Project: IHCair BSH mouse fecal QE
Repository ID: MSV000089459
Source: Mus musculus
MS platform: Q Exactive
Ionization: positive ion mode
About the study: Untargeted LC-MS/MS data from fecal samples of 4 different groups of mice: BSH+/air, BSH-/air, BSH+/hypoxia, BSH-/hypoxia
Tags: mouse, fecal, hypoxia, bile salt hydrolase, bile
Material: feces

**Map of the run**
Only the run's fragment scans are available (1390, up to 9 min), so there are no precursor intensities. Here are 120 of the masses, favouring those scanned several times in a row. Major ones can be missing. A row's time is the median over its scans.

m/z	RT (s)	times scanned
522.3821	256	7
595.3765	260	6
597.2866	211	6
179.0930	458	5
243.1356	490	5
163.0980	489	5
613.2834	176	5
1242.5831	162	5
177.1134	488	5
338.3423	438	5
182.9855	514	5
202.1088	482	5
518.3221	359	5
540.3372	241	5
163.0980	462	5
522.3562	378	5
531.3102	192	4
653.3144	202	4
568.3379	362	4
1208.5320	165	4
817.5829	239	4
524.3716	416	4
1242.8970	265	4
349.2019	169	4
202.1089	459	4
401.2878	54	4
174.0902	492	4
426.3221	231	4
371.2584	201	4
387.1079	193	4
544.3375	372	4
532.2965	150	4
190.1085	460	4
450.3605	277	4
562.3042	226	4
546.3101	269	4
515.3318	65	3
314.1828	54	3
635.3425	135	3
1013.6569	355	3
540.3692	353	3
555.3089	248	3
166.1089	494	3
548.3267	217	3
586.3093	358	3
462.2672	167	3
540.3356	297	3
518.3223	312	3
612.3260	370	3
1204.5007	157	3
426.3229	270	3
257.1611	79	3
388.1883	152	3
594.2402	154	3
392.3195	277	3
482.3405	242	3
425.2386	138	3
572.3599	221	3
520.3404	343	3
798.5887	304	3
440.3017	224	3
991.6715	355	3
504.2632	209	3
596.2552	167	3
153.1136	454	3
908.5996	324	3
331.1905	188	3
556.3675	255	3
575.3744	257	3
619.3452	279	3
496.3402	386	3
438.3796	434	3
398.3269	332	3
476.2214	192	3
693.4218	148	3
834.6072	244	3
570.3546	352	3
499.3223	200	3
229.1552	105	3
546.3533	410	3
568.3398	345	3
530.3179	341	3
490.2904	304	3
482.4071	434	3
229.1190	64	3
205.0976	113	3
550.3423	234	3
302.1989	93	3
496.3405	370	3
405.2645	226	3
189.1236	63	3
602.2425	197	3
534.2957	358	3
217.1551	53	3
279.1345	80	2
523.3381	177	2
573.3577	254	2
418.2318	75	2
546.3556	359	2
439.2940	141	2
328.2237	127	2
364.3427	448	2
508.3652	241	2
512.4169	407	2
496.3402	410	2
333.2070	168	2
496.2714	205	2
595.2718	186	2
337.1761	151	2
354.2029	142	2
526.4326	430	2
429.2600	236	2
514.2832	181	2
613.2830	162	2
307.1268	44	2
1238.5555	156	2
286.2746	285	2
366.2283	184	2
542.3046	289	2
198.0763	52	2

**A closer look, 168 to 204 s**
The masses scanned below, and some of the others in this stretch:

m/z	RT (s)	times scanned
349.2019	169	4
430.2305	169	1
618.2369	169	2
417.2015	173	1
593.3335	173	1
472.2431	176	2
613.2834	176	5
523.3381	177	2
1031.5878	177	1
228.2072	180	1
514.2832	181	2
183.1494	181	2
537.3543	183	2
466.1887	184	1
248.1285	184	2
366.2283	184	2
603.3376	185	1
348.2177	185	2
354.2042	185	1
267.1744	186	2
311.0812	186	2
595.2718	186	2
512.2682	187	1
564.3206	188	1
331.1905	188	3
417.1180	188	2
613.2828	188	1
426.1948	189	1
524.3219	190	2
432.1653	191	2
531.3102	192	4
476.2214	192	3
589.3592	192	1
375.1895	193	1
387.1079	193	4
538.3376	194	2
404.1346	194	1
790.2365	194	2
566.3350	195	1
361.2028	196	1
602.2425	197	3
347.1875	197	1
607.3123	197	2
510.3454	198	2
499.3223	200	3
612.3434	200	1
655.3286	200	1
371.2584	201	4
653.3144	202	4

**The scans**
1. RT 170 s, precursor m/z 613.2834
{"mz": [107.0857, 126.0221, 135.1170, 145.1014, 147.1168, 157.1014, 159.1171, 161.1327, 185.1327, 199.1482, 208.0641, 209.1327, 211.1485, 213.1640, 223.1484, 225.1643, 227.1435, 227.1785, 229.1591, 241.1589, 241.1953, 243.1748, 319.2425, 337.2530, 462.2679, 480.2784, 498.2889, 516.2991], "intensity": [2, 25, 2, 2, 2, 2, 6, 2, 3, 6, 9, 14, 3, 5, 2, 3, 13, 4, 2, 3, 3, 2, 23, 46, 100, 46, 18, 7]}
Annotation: The ion is C26H49N2O10S2+.

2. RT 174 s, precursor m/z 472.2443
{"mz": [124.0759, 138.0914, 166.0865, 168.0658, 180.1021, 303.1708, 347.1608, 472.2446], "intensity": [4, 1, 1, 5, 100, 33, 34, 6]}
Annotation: Tentative formulas, best first: C25H34N3O6+, score 0.55. Top candidate: [M+H]+ of C25H33N3O6. If C25H34N3O6+: fragments: 347.1608 C18H23N2O5+, 303.1708 C17H23N2O3+, 180.1021 C10H14NO2+, 168.0658 C8H10NO3+, 124.0759 C7H10NO+.

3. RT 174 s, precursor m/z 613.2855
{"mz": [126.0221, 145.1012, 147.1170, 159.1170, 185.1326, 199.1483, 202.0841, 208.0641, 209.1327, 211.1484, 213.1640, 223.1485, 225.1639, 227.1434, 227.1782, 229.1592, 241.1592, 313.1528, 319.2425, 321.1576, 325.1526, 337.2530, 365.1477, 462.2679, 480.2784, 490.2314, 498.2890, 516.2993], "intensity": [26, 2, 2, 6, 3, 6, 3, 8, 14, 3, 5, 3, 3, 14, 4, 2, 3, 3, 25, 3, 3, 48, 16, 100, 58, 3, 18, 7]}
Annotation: The ion is C26H49N2O10S2+.

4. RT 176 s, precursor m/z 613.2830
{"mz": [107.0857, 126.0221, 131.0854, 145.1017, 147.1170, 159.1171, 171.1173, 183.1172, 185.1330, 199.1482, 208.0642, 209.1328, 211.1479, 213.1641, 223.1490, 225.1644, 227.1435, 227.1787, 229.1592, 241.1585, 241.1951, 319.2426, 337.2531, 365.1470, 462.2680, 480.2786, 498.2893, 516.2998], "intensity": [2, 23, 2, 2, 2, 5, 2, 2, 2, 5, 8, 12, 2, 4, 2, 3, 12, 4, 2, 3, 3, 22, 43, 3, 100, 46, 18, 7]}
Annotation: The ion is C26H49N2O10S2+.

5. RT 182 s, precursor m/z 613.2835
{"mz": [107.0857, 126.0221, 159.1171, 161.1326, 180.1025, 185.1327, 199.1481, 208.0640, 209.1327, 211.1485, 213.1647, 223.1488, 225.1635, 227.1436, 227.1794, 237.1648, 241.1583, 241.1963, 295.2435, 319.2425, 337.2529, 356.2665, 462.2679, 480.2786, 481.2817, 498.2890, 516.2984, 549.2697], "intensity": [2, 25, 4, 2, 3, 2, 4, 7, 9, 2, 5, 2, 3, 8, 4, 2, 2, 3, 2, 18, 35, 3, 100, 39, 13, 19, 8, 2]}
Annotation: The ion is C26H49N2O10S2+.

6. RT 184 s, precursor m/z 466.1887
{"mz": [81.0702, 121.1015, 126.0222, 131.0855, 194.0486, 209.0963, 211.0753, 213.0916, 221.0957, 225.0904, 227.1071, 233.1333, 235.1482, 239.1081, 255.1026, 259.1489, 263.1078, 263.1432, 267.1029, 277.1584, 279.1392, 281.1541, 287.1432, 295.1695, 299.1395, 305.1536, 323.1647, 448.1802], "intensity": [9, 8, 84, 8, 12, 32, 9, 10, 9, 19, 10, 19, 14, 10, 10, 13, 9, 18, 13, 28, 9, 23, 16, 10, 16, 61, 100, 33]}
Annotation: Tentative composition C23H32NO7S+.
Assigned peaks: 81.0702 = C6H9+ | 121.1015 = C9H13+ | 126.0222 = C2H8NO3S+ | 131.0855 = C10H11+ | 194.0486 = C6H12NO4S+ | 209.0963 = C15H13O+ | 211.0753 = C14H11O2+ | 213.0916 = C14H13O2+ | 221.0957 = C16H13O+ | 225.0904 = C15H13O2+ | 227.1071 = C15H15O2+ | 233.1333 = C18H17+ | 235.1482 = C18H19+ | 239.1081 = C16H15O2+ | 255.1026 = C16H15O3+ | 259.1489 = C20H19+ | 263.1432 = C19H19O+ | 267.1029 = C17H15O3+ | 277.1584 = C20H21O+ | 279.1392 = C19H19O2+ | 281.1541 = C19H21O2+ | 287.1432 = C21H19O+ | 295.1695 = C20H23O2+ | 305.1536 = C21H21O2+ | 323.1647 = C21H23O3+ | 448.1802 = C23H30NO6S+ loss of H2O

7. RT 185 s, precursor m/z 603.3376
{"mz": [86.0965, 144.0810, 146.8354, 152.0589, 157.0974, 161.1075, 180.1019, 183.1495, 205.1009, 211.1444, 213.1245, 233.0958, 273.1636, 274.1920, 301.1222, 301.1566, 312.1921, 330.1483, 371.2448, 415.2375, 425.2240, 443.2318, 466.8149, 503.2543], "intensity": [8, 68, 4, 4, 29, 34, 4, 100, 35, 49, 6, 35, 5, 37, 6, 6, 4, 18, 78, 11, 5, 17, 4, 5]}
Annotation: Low-mass fragments fit 161.1075 C10H13N2+, 157.0974 C7H13N2O2+, 144.0810 C10H10N+, 86.0965 C5H12N+.

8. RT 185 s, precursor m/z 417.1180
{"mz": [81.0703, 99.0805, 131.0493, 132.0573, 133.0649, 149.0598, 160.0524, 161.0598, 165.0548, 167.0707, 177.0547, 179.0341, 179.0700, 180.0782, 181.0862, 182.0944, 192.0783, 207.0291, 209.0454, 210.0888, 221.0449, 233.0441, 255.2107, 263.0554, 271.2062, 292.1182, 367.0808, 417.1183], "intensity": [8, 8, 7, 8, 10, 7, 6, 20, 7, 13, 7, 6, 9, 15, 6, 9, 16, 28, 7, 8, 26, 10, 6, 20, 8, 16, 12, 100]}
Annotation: Likely formula C21H20O9 ([M+H]+, ion C21H21O9+).
Candidates for C21H20O9 [M+H]+, with the chance of each: Cleomiscosin C, COc1cc(C2Oc3c(OC)cc4ccc(=O)oc4c3OC2CO)cc(OC)c1O: 0.14 | Clemiscosin D, COc1cc(C2Oc3c(c(OC)cc4ccc(=O)oc34)OC2CO)cc(OC)c1O: 0.07 | Aleuritin, COc1cc(C2Oc3c(OC)cc4oc(=O)ccc4c3OC2CO)cc(OC)c1O: 0.04 | other: 0.75
Assigned peaks: 81.0703 = C6H9+ | 99.0805 = C6H11O+ | 131.0493 = C9H7O+ | 132.0573 = C9H8O+• | 133.0649 = C9H9O+ | 149.0598 = C9H9O2+ | 160.0524 = C10H8O2+• | 161.0598 = C10H9O2+ | 165.0548 = C9H9O3+ | 167.0707 = C9H11O3+ | 177.0547 = C10H9O3+ | 179.0341 = C9H7O4+ | 179.0700 = C10H11O3+ | 180.0782 = C10H12O3+• | 181.0862 = C10H13O3+ | 182.0944 = C10H14O3+• | 192.0783 = C11H12O3+• | 207.0291 = C10H7O5+ | 209.0454 = C10H9O5+ | 210.0888 = C11H14O4+• | 221.0449 = C11H9O5+ | 233.0441 = C12H9O5+ | 263.0554 = C13H11O6+ | 367.0808 = C20H15O7+ | 417.1183 = precursor

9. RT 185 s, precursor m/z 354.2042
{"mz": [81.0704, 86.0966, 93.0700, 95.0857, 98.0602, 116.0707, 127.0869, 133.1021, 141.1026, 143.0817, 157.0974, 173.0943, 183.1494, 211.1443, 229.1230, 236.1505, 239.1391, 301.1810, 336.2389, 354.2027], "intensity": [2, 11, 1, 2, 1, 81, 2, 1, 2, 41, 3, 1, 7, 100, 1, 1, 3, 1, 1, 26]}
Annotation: Low-mass fragments fit 143.0817 C6H11N2O2+, 116.0707 C5H10NO2+, 86.0966 C5H12N+.

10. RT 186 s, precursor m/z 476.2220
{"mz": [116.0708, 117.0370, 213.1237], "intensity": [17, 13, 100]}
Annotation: Tentative composition C24H34N3O5S+.
Assigned peaks: 116.0708 = C5H10NO2+ | 117.0370 = C5H9OS+ | 213.1237 = C10H17N2O3+

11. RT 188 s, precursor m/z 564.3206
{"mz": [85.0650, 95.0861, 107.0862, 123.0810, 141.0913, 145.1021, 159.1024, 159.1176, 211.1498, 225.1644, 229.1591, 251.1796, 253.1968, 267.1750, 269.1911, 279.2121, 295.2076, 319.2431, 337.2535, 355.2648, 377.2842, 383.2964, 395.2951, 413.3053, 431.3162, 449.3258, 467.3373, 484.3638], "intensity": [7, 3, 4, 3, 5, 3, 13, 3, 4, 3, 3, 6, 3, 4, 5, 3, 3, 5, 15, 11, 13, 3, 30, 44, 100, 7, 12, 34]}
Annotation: Tentative composition C27H50NO9S+.

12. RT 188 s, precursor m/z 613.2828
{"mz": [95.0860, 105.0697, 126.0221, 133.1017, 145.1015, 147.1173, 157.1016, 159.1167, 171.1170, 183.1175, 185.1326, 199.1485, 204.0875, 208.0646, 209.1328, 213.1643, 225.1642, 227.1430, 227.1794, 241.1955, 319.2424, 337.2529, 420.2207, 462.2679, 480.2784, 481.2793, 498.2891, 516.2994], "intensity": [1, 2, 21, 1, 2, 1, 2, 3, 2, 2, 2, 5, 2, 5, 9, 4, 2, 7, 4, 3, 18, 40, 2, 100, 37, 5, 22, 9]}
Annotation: The ion is C26H49N2O10S2+.

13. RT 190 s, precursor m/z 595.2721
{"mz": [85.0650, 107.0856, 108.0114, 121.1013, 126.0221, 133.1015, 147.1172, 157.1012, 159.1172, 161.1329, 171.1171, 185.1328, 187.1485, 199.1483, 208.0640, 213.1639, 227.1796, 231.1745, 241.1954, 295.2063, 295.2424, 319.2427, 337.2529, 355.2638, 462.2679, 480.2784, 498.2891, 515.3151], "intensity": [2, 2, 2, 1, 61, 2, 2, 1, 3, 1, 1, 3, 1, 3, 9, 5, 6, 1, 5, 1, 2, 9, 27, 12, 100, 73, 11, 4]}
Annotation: Tentative composition C26H47N2O9S2+. This ion alone may not settle the call.

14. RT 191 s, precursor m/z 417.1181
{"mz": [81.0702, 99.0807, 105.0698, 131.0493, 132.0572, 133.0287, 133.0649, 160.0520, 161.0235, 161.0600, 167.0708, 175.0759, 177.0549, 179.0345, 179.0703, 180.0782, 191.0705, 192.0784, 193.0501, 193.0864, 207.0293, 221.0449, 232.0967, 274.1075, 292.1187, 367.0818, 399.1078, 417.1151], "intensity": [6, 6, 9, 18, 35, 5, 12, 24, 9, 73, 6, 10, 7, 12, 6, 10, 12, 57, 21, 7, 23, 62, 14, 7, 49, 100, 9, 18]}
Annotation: Tentatively Cleomiscosin C, COc1cc(C2Oc3c(OC)cc4ccc(=O)oc4c3OC2CO)cc(OC)c1O or a related isomer (C21H20O9, [M+H]+). Likely class: Coumarinolignans.
Candidates for C21H20O9 [M+H]+, with the chance of each: Cleomiscosin C, COc1cc(C2Oc3c(OC)cc4ccc(=O)oc4c3OC2CO)cc(OC)c1O: 0.23 | Clemiscosin D, COc1cc(C2Oc3c(c(OC)cc4ccc(=O)oc34)OC2CO)cc(OC)c1O: 0.10 | Aleuritin, COc1cc(C2Oc3c(OC)cc4oc(=O)ccc4c3OC2CO)cc(OC)c1O: 0.04 | other: 0.63
Assigned peaks: 81.0702 = C6H9+ | 99.0807 = C6H11O+ | 105.0698 = C8H9+ | 131.0493 = C9H7O+ | 132.0572 = C9H8O+• | 133.0287 = C8H5O2+ | 133.0649 = C9H9O+ | 160.0520 = C10H8O2+• | 161.0235 = C9H5O3+ | 161.0600 = C10H9O2+ | 167.0708 = C9H11O3+ | 175.0759 = C11H11O2+ | 177.0549 = C10H9O3+ | 179.0345 = C9H7O4+ | 179.0703 = C10H11O3+ | 191.0705 = C11H11O3+ | 192.0784 = C11H12O3+• | 193.0501 = C10H9O4+ | 193.0864 = C11H13O3+ | 207.0293 = C10H7O5+ | 221.0449 = C11H9O5+ | 367.0818 = C20H15O7+ | 399.1078 = C21H19O8+ loss of H2O | 417.1151 = precursor

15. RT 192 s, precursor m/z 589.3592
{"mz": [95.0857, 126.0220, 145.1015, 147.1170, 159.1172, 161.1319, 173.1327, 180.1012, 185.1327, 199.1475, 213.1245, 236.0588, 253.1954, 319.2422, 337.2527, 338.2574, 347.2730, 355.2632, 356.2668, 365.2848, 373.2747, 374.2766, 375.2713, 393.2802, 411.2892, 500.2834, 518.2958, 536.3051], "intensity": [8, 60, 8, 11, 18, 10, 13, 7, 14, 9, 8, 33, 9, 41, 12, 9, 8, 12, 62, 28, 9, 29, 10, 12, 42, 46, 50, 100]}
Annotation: Low-mass fragments fit 173.1327 C13H17+, 159.1172 C12H15+, 147.1170 C11H15+, 145.1015 C11H13+, 95.0857 C7H11+.

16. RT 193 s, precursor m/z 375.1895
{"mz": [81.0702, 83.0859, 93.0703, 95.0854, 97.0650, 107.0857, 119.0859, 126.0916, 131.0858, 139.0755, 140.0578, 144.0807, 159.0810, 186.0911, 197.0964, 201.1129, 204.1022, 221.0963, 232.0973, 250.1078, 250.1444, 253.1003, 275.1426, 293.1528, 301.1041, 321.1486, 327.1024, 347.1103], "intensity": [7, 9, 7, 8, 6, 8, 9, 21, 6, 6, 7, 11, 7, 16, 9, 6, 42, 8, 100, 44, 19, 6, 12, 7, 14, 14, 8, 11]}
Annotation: Low-mass fragments fit 144.0807 C10H10N+, 131.0858 C10H11+, 126.0916 C7H12NO+, 119.0859 C9H11+, 107.0857 C8H11+, 97.0650 C6H9O+, 95.0854 C7H11+, 93.0703 C7H9+, 83.0859 C6H11+, 81.0702 C6H9+.

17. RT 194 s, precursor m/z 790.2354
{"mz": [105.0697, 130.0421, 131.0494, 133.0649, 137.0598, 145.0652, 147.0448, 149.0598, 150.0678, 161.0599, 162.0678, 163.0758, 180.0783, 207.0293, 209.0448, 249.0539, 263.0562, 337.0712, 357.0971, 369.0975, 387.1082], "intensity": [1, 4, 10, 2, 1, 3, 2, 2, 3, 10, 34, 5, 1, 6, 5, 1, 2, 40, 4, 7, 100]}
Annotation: [2M+NH4]+ of C20H18O8; probably Cleomiscosin A, COc1cc(C2Oc3c(OC)cc4ccc(=O)oc4c3OC2CO)ccc1O or a near isomer. Likely class: Coumarinolignans. This ion alone may not settle the call.
Assigned peaks: 131.0494 = C9H7O+ | 161.0599 = C10H9O2+ | 162.0678 = C10H10O2+• | 163.0758 = C10H11O2+ | 207.0293 = C10H7O5+ | 209.0448 = C10H9O5+ | 337.0712 = C19H13O6+ | 357.0971 = C19H17O7+ | 369.0975 = C20H17O7+ | 387.1082 = C20H19O8+

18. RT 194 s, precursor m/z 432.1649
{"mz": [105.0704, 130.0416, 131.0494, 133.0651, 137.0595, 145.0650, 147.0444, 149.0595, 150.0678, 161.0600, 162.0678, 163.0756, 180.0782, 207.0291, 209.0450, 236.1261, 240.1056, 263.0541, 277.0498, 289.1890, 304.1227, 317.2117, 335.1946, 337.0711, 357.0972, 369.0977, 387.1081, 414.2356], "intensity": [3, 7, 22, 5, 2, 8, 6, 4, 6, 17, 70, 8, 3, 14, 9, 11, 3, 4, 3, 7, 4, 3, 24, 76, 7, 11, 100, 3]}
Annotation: Likely formula C22H22O8 ([M+NH4]+, ion C22H26NO8+). Likely class: Coumarinolignans. This scan alone may not settle the call.
Candidates for C22H22O8 [M+NH4]+, with the chance of each: CCOc1ccc(C2Oc3c(c(OC)cc4ccc(=O)oc34)OC2CO)cc1OC: 0.24 | CCOc1ccc(C2Oc3c(OC)cc4ccc(=O)oc4c3OC2CO)cc1OC (in silico): 0.07 | other: 0.69
Assigned peaks: 131.0494 = C9H7O+ | 133.0651 = C9H9O+ | 145.0650 = C10H9O+ | 147.0444 = C9H7O2+ | 161.0600 = C10H9O2+ | 162.0678 = C10H10O2+• | 163.0756 = C10H11O2+ | 207.0291 = C10H7O5+ | 209.0450 = C10H9O5+ | 263.0541 = C13H11O6+ | 337.0711 = C19H13O6+ | 357.0972 = C19H17O7+ loss of C3H9NO | 369.0977 = C20H17O7+ | 387.1081 = C20H19O8+ loss of C2H7N

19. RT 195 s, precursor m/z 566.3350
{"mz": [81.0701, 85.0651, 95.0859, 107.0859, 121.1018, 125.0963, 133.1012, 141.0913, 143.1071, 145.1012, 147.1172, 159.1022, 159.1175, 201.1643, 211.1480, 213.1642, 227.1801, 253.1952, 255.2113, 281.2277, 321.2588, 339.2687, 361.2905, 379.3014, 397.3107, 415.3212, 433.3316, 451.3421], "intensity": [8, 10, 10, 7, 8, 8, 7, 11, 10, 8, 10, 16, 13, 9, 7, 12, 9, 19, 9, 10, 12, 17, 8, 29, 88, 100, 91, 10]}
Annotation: Tentative composition C27H52NO9S+.

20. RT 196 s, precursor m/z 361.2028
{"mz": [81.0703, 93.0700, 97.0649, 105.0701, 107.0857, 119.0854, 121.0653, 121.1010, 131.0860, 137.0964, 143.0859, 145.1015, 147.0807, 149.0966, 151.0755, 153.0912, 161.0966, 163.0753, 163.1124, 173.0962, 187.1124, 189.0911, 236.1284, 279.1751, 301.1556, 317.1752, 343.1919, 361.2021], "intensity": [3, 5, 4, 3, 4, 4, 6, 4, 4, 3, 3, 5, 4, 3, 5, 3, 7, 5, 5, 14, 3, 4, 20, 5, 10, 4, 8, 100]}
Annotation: Likely formula C21H28O5 ([M+H]+, ion C21H29O5+).
Assigned peaks: 81.0703 = C6H9+ | 93.0700 = C7H9+ | 97.0649 = C6H9O+ | 105.0701 = C8H9+ | 107.0857 = C8H11+ | 119.0854 = C9H11+ | 121.0653 = C8H9O+ | 121.1010 = C9H13+ | 131.0860 = C10H11+ | 137.0964 = C9H13O+ | 143.0859 = C11H11+ | 145.1015 = C11H13+ | 147.0807 = C10H11O+ | 149.0966 = C10H13O+ | 151.0755 = C9H11O2+ | 153.0912 = C9H13O2+ | 161.0966 = C11H13O+ | 163.0753 = C10H11O2+ | 163.1124 = C11H15O+ | 173.0962 = C12H13O+ | 187.1124 = C13H15O+ | 189.0911 = C12H13O2+ | 279.1751 = C20H23O+ | 317.1752 = C19H25O4+ loss of C2H4O | 343.1919 = C21H27O4+ loss of H2O | 361.2021 = precursor

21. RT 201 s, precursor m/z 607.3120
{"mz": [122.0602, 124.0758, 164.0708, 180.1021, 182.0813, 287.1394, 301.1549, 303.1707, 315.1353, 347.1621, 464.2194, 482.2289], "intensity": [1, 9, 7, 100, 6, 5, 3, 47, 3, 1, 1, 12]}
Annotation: Likely formula C33H42N4O7 ([M+H]+, ion C33H43N4O7+). Likely class: Tetrapyrroles and derivatives.
Assigned peaks: 124.0758 = C7H10NO+ | 164.0708 = C9H10NO2+ | 180.1021 = C10H14NO2+ | 182.0813 = C9H12NO3+ | 287.1394 = C16H19N2O3+ | 303.1707 = C17H23N2O3+ | 482.2289 = C26H32N3O6+

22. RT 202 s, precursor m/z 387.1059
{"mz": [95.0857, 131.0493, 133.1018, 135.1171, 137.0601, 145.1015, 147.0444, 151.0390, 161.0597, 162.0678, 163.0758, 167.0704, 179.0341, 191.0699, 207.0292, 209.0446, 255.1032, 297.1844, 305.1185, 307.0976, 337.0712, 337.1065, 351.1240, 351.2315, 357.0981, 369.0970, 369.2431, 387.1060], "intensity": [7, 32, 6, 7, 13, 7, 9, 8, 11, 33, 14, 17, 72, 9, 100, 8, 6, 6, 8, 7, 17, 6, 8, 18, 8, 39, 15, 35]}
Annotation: Elutes with scan 17, and together they fit one molecule, C20H18O8, as [2M+NH4]+ there and [M+H]+ here. Going by this scan only: Tentative composition C18H20NaO8+.
Assigned peaks: 95.0857 = C7H11+ | 131.0493 = C9H7O+ | 133.1018 = C10H13+ | 135.1171 = C10H15+ | 137.0601 = C8H9O2+ | 145.1015 = C11H13+ | 147.0444 = C9H7O2+ | 151.0390 = C8H7O3+ | 161.0597 = C10H9O2+ | 162.0678 = C10H10O2+• | 163.0758 = C10H11O2+ | 167.0704 = C9H11O3+ | 179.0341 = C9H7O4+ | 191.0699 = C11H11O3+ | 207.0292 = C10H7O5+ | 209.0446 = C10H9O5+ | 255.1032 = C16H15O3+ | 387.1060 = precursor

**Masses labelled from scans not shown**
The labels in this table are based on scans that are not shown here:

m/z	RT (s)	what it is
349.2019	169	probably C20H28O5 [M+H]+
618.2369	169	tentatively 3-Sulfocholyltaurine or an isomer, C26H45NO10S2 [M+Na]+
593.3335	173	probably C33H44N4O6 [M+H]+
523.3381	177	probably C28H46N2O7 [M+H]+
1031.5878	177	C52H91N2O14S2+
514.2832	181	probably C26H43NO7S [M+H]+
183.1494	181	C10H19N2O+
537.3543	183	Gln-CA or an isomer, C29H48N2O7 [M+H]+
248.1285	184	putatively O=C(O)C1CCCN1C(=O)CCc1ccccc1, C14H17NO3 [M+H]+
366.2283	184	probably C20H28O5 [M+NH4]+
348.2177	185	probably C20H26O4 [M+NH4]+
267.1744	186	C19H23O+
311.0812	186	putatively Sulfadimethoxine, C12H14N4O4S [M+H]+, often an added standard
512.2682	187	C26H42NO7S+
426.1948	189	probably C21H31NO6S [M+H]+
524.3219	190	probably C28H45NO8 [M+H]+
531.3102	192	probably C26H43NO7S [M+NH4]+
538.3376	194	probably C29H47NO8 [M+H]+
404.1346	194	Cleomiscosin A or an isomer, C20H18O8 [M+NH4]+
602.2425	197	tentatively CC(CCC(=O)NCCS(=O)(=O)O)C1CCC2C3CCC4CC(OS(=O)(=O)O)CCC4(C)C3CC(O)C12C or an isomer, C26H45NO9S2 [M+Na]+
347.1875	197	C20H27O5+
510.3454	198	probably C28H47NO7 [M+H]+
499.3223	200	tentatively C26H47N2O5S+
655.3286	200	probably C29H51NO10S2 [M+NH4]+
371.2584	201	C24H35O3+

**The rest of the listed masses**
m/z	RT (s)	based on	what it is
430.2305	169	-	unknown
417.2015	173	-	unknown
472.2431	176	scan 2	unknown
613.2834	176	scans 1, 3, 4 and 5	probably C26H49N2O10S2+
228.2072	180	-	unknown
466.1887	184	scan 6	tentatively C23H32NO7S+
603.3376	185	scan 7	unknown
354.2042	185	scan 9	unknown
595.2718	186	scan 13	tentatively C26H47N2O9S2+
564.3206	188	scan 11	tentatively C27H50NO9S+
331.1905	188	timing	probably [M+H-H2O]+ of the molecule that gives 366.2283 (C20H28O5)
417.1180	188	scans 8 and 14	tentatively Cleomiscosin C or an isomer, C21H20O9 [M+H]+
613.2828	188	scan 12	probably C26H49N2O10S2+
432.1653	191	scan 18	probably C22H22O8 [M+NH4]+
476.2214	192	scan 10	tentatively C24H34N3O5S+
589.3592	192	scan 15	unknown
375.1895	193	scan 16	unknown
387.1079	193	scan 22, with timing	tentatively C18H20NaO8+, though it may just be [M+H]+ of the molecule that gives 404.1346 (Cleomiscosin A or an isomer)
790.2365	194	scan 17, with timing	probably [2M+NH4]+ of the molecule that gives 404.1346 (Cleomiscosin A or an isomer)
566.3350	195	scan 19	tentatively C27H52NO9S+
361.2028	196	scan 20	probably C21H28O5 [M+H]+
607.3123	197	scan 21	probably C33H42N4O7 [M+H]+
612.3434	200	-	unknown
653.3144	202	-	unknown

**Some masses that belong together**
- At 184 s, 2 masses probably come from one molecule, C20H28O5: 366.2283 [M+NH4]+ and 331.1905 [M+H-H2O]+.
- At 194 s, 2 masses probably come from one molecule, Cleomiscosin A or an isomer (C20H18O8): 404.1346 [M+NH4]+ and 790.2365 [2M+NH4]+.